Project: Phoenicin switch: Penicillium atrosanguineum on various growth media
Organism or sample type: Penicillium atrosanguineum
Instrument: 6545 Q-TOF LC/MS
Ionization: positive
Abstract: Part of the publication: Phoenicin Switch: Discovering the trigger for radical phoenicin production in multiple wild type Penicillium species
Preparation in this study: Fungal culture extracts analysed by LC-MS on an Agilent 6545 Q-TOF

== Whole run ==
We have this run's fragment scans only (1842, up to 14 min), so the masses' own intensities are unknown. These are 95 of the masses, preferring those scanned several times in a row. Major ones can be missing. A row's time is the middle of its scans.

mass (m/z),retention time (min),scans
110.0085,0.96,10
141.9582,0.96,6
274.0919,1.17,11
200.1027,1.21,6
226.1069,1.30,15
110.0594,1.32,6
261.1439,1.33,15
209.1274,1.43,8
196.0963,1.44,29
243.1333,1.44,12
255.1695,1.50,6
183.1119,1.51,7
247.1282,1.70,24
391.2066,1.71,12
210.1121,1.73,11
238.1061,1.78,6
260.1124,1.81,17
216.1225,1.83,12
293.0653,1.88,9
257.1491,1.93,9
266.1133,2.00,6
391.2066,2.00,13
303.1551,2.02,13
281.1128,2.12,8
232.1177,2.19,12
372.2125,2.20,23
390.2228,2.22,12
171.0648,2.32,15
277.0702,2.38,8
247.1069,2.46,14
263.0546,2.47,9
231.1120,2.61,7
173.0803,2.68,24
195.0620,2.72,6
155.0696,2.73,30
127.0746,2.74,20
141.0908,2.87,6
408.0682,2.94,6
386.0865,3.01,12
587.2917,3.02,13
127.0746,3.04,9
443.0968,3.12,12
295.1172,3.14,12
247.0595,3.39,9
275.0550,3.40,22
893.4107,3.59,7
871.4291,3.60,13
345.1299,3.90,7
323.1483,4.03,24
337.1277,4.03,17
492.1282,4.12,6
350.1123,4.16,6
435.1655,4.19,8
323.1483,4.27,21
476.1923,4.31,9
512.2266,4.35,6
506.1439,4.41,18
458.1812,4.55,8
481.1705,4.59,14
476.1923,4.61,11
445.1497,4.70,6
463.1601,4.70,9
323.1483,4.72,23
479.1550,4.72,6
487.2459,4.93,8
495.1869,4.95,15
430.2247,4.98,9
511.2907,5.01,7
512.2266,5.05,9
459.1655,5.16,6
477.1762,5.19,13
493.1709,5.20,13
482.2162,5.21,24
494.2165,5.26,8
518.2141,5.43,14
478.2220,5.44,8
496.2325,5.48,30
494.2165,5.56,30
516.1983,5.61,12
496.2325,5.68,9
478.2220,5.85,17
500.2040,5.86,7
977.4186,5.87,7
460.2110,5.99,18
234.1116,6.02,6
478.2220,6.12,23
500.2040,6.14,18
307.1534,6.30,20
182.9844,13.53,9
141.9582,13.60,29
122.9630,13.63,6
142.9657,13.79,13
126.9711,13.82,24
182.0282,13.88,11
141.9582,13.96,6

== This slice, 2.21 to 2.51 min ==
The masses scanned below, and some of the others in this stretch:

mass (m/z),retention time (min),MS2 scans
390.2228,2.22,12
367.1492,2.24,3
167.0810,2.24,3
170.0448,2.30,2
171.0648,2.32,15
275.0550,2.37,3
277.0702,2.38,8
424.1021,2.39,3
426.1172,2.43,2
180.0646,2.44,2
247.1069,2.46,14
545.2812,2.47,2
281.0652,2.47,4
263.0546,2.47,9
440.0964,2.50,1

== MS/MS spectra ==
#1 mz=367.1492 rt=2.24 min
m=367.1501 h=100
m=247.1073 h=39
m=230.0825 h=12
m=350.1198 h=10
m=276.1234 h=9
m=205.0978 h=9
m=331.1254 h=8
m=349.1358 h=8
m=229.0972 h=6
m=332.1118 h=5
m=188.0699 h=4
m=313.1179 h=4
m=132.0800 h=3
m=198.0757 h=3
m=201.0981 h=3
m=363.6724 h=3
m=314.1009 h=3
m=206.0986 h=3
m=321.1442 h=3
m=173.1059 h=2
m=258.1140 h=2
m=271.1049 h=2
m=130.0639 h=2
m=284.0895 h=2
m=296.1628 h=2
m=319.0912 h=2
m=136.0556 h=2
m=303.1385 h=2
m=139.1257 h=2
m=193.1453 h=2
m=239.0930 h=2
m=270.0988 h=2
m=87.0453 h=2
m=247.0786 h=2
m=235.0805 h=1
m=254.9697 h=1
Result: Mass differences fit H2O + NH3 to 332.1118, 3 H2O to 313.1179, C6H10O5 to 205.0978. [M+H]+ of C17H22N2O7; best candidate, uncertain: Tryptophan 2-C-mannoside, NC(Cc1c(C2OC(CO)C(O)C(O)C2O)[nH]c2ccccc12)C(=O)O. Likely class: Indoles and derivatives.
Possible structures for C17H22N2O7 [M+H]+ (probability):
- Tryptophan 2-C-mannoside, NC(Cc1c(C2OC(CO)C(O)C(O)C2O)[nH]c2ccccc12)C(=O)O: 54%
- 1-beta-D-Glucopyranosyl-L-tryptophan, NC(Cc1cn(C2OC(CO)C(O)C(O)C2O)c2ccccc12)C(=O)O: 5%
- O=C(O)C1Cc2c([nH]c3ccccc23)C(C(O)C(O)C(O)C(O)CO)N1: 5%
- other: 36%

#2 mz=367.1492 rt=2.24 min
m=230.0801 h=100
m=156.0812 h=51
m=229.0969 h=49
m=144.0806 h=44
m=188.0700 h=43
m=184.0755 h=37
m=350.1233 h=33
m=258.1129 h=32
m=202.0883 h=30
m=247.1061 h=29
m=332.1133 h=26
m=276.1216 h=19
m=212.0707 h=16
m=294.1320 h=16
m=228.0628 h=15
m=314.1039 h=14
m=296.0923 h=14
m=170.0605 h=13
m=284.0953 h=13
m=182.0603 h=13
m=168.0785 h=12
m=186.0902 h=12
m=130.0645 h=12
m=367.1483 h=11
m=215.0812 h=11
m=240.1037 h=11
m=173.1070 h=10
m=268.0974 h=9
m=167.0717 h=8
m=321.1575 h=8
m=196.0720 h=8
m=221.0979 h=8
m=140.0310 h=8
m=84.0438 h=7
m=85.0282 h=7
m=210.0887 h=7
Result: Mass differences fit NH3 to 350.1233, H2O + NH3 to 332.1133. Small ions: 173.1070 C11H13N2+, 156.0812 C11H10N+, 144.0806 C10H10N+, 85.0282 C4H5O2+, 84.0438 C4H6NO+. Candidate ion formulas, none certain: C17H23N2O7+ 0.88. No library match.

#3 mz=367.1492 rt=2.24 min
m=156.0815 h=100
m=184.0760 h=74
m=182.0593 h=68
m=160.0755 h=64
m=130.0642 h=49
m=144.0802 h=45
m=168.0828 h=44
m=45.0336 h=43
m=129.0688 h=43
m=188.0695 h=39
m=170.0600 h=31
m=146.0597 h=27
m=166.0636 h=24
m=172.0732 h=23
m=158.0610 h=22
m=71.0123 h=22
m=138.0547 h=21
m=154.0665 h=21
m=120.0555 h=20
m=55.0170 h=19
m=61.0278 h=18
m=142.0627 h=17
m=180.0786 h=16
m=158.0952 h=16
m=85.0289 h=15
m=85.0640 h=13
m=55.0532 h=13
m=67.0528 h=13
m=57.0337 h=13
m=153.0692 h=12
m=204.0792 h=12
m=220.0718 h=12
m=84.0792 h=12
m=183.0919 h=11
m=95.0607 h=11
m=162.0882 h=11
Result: Possibly a dimer of the ion at 184.0760. Small ions: 156.0815 C11H10N+, 144.0802 C10H10N+, 71.0123 C3H3O2+, 55.0170 C3H3O+, 45.0336 C2H5O+. No confident formula. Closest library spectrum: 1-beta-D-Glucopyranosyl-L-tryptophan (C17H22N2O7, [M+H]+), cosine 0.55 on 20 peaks; too weak to name it.

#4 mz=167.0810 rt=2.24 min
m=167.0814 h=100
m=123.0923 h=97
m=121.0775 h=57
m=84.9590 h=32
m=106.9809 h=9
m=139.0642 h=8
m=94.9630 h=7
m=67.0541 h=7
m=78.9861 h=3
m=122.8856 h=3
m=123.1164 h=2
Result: Mass differences fit CO2 to 123.0923. Ion C8H11N2O2+, likely [M+H]+ of C8H10N2O2; structure open. This scan alone may not settle the call.

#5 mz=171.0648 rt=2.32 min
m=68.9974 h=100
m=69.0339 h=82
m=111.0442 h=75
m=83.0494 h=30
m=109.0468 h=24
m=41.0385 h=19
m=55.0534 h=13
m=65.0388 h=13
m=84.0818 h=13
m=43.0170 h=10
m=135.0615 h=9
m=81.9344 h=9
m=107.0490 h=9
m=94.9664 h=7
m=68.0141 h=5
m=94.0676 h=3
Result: Mass differences fit C2H4O2 to 111.0442. Small ions: 69.0339 C4H5O+, 65.0388 C5H5+, 55.0534 C4H7+, 43.0170 C2H3O+, 41.0385 C3H5+. No confident formula. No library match.

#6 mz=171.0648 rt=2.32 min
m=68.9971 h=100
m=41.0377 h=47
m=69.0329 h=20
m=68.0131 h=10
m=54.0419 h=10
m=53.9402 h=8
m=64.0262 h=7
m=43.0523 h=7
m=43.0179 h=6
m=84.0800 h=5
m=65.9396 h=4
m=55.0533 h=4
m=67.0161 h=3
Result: Ion C8H11O4+, likely [M+H]+ of C8H10O4; structure open.
Possible structures for C8H10O4 [M+H]+ (probability):
- methyl 4-cyclopropyl-2,4-dioxobutanoate, COC(=O)C(=O)CC(=O)C1CC1: 7%
- methyl 2-hydroxy-4-oxocyclohex-2-ene-1-carboxylate, COC(=O)C1CCC(=O)C=C1O: 5%
- methyl 2,6-dioxocyclohexane-1-carboxylate, COC(=O)C1C(=O)CCCC1=O: 3%
- other: 85%

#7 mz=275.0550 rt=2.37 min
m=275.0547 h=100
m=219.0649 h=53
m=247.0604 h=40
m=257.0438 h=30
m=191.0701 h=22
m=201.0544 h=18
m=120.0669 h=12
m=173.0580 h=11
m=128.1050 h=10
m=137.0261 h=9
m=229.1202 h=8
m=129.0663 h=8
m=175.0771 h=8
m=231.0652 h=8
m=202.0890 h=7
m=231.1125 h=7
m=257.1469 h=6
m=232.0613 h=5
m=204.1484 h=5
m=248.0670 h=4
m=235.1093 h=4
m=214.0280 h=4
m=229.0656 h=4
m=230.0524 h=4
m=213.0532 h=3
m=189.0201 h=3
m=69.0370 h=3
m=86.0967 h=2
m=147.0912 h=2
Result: Mass differences fit CO to 247.0604, CO2 to 231.0652, C2H2O3 to 201.0544. Composition C14H11O6+; not identified further. This scan alone may not settle the call.
Possible structures for C14H10O6 [M+H]+ (probability):
- 3,4,8,9-tetrahydroxy-1-methylbenzo[c]chromen-6-one, Cc1cc(O)c(O)c2oc(=O)c3cc(O)c(O)cc3c12: 10%
- 3,7-dihydroxy-9-methoxy-4aH-benzo[c]chromene-2,6-dione, COc1cc(O)c2c(c1)C1=CC(=O)C(O)=CC1OC2=O: 3%
- other: 87%

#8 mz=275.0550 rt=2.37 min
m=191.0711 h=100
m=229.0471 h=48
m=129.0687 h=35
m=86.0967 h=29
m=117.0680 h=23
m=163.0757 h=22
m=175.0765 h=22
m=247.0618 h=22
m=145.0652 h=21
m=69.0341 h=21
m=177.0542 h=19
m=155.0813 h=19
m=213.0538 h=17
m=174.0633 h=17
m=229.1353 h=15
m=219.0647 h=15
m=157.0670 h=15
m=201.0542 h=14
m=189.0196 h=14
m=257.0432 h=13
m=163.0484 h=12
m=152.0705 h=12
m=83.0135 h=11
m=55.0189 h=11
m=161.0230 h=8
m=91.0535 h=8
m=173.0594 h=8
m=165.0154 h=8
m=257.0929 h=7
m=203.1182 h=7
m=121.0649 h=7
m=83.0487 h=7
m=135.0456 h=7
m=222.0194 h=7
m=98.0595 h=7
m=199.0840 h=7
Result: Likely metal adduct ion.

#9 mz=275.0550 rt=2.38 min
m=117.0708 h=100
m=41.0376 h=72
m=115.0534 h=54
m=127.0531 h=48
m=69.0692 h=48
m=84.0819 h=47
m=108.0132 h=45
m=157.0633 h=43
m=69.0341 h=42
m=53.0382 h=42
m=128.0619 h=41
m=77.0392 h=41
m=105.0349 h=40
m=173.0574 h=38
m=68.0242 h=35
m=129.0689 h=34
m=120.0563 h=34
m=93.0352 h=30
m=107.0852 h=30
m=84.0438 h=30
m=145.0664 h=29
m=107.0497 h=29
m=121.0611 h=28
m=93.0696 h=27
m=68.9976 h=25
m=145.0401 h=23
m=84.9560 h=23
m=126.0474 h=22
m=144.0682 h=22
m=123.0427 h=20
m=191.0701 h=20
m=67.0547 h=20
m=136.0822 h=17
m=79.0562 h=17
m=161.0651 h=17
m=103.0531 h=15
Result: Small ions: 117.0708 C9H9+, 84.0819 C5H10N+, 69.0692 C5H9+, 69.0341 C4H5O+, 41.0376 C3H5+. Commonly read as 84.0819 (lysine or pipecolate immonium), though other structures fit. No confident formula. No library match.

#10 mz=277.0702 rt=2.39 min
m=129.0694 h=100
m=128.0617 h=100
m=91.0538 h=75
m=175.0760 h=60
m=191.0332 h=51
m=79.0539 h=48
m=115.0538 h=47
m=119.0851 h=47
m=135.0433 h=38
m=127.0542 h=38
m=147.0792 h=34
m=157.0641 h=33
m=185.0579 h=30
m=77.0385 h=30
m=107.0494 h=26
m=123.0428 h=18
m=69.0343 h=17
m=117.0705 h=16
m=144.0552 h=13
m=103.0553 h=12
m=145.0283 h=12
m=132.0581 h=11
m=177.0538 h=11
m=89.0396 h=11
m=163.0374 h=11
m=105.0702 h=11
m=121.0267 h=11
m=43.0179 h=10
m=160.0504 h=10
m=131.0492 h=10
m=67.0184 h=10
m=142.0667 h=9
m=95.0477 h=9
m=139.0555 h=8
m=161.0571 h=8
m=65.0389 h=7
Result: Mass differences fit C5H8O4 to 145.0283. Ion C14H13O6+, likely [M+H]+ of C14H12O6; structure open.

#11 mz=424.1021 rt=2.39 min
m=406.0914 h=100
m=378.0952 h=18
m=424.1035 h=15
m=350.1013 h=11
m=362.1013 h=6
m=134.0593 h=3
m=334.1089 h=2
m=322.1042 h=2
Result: Mass differences fit H2O to 406.0914, C2H2O3 to 350.1013. Ion C22H18NO8+, likely [M+H]+ of C22H17NO8; structure open.

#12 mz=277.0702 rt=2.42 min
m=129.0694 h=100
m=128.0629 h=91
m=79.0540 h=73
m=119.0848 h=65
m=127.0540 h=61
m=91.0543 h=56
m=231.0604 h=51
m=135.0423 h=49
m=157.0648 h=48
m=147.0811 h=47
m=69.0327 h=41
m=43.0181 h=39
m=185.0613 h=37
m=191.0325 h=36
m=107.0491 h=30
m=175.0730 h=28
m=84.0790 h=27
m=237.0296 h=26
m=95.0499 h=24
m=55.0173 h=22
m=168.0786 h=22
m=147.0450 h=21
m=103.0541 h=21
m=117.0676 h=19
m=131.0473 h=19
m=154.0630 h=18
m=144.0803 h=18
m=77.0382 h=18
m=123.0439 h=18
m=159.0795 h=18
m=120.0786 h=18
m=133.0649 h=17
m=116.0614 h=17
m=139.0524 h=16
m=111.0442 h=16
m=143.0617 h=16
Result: Small ions: 129.0694 C10H9+, 127.0540 C10H7+, 91.0543 C7H7+, 79.0540 C6H7+, 43.0181 C2H3O+. Commonly read as 91.0543 (benzyl or tropylium), though other structures fit. No confident formula. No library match.

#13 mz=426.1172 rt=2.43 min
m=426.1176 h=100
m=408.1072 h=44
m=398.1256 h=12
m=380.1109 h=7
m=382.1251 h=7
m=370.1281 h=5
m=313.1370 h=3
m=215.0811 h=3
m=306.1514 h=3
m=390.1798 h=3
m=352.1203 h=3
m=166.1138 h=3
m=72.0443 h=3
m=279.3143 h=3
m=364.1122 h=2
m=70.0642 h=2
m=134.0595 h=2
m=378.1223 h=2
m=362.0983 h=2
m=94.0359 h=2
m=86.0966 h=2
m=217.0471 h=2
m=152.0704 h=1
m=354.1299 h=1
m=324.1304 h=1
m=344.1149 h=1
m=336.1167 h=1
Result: Mass differences fit H2O to 408.1072, CO to 398.1256. Best ion formula, uncertain: C22H20NO8+.

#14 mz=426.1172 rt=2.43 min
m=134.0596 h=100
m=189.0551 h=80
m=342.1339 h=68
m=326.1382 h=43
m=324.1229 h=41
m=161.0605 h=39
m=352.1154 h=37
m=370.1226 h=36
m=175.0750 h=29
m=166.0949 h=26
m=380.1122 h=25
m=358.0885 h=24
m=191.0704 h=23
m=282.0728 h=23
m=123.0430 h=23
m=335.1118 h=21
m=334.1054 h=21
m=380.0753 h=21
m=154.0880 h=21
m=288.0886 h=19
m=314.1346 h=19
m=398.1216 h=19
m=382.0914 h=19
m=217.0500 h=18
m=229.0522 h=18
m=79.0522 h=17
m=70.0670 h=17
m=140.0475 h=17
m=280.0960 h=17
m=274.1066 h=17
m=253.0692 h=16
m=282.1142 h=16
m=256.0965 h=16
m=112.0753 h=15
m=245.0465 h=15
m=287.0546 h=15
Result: Mass differences fit CH2O2 to 380.1122, C2H6O to 380.0753. Best ion formula, uncertain: C22H20NO8+. This scan alone may not settle the call.

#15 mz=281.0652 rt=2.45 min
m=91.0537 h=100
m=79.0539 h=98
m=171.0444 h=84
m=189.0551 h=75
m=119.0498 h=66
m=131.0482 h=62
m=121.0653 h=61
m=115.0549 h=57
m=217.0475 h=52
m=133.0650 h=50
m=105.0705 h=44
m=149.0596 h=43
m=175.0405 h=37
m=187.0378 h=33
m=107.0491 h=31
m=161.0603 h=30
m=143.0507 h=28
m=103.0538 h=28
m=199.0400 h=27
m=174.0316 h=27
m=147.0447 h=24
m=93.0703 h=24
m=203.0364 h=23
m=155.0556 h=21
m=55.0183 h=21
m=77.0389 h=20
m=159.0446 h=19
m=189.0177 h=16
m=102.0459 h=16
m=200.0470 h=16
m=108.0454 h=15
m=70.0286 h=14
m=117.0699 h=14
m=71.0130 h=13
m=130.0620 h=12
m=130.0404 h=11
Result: Small ions: 121.0653 C8H9O+, 115.0549 C9H7+, 105.0705 C8H9+, 91.0537 C7H7+, 79.0539 C6H7+. Commonly read as 91.0537 (benzyl or tropylium), though other structures fit. No confident formula. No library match.

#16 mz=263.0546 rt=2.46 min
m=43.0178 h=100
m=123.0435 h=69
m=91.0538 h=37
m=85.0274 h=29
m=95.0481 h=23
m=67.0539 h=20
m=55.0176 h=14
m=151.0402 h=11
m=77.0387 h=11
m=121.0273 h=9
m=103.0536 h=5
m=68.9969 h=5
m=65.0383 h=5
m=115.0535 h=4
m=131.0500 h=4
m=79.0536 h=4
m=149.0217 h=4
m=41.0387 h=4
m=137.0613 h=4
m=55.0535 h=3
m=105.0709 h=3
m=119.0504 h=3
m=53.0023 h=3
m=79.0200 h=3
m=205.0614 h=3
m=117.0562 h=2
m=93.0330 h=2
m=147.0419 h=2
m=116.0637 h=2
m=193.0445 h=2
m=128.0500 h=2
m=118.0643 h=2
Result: Best ion formula, uncertain: C13H11O6+.
Possible structures for C13H10O6 [M+H]+ (probability):
- CC1=CC(=O)C(=Cc2c(O)cc(C)oc2=O)C(=O)O1: 30%
- other: 70%

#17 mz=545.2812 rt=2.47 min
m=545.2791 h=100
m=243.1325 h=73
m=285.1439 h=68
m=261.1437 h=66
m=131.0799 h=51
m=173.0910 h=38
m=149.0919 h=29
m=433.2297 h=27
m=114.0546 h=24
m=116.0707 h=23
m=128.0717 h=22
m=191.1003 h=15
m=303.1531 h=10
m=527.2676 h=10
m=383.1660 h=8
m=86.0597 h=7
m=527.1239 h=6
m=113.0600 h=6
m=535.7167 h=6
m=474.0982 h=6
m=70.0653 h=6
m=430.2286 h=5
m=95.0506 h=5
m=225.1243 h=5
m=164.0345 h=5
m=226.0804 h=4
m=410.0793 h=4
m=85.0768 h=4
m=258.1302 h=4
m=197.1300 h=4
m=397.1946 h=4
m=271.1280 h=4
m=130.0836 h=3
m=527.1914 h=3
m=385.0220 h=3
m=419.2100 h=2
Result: Best ion formula, uncertain: C24H41N4O10+.

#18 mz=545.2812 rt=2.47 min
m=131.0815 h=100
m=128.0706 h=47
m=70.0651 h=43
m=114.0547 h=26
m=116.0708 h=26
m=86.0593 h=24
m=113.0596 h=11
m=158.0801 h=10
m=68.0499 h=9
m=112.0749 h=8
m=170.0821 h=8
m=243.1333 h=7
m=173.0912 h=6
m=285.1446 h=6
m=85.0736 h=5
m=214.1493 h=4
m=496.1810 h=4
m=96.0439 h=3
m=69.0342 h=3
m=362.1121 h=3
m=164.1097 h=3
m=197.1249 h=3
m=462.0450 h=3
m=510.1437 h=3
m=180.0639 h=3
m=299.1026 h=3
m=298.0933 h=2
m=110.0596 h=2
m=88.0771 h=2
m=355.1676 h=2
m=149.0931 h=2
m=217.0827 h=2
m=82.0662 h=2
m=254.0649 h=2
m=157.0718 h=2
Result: Small ions: 131.0815 C5H11N2O2+, 116.0708 C5H10NO2+, 114.0547 C5H8NO2+, 86.0593 C4H8NO+, 70.0651 C4H8N+. Commonly read as 70.0651 (proline immonium), though other structures fit. No confident formula. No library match.

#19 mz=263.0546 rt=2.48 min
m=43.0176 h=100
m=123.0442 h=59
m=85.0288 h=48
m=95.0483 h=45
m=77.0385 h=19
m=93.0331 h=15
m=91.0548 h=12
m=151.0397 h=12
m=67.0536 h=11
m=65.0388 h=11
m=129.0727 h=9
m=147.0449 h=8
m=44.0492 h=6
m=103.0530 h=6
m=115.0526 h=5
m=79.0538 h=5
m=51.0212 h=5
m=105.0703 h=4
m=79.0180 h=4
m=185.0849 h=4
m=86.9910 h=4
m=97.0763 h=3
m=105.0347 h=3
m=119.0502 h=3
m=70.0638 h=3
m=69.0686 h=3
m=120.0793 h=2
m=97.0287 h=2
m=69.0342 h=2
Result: Best ion formula, uncertain: C13H11O6+.
Possible structures for C13H10O6 [M+H]+ (probability):
- CC1=CC(=O)C(=Cc2c(O)cc(C)oc2=O)C(=O)O1: 30%
- other: 70%

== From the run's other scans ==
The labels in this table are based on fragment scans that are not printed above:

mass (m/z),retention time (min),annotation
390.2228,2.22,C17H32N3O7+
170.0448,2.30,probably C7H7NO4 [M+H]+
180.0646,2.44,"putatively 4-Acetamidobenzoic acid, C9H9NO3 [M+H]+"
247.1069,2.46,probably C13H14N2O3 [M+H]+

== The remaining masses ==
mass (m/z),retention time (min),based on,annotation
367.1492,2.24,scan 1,"tentatively Tryptophan 2-C-mannoside, C17H22N2O7 [M+H]+"
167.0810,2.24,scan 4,probably C8H10N2O2 [M+H]+
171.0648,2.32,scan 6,probably C8H10O4 [M+H]+
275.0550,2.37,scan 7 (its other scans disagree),probably C14H11O6+
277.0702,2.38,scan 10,probably C14H12O6 [M+H]+
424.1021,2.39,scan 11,probably C22H17NO8 [M+H]+
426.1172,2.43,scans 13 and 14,tentatively C22H20NO8+
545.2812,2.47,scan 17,tentatively C24H41N4O10+
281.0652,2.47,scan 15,unassigned
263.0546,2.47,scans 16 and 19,tentatively C13H11O6+
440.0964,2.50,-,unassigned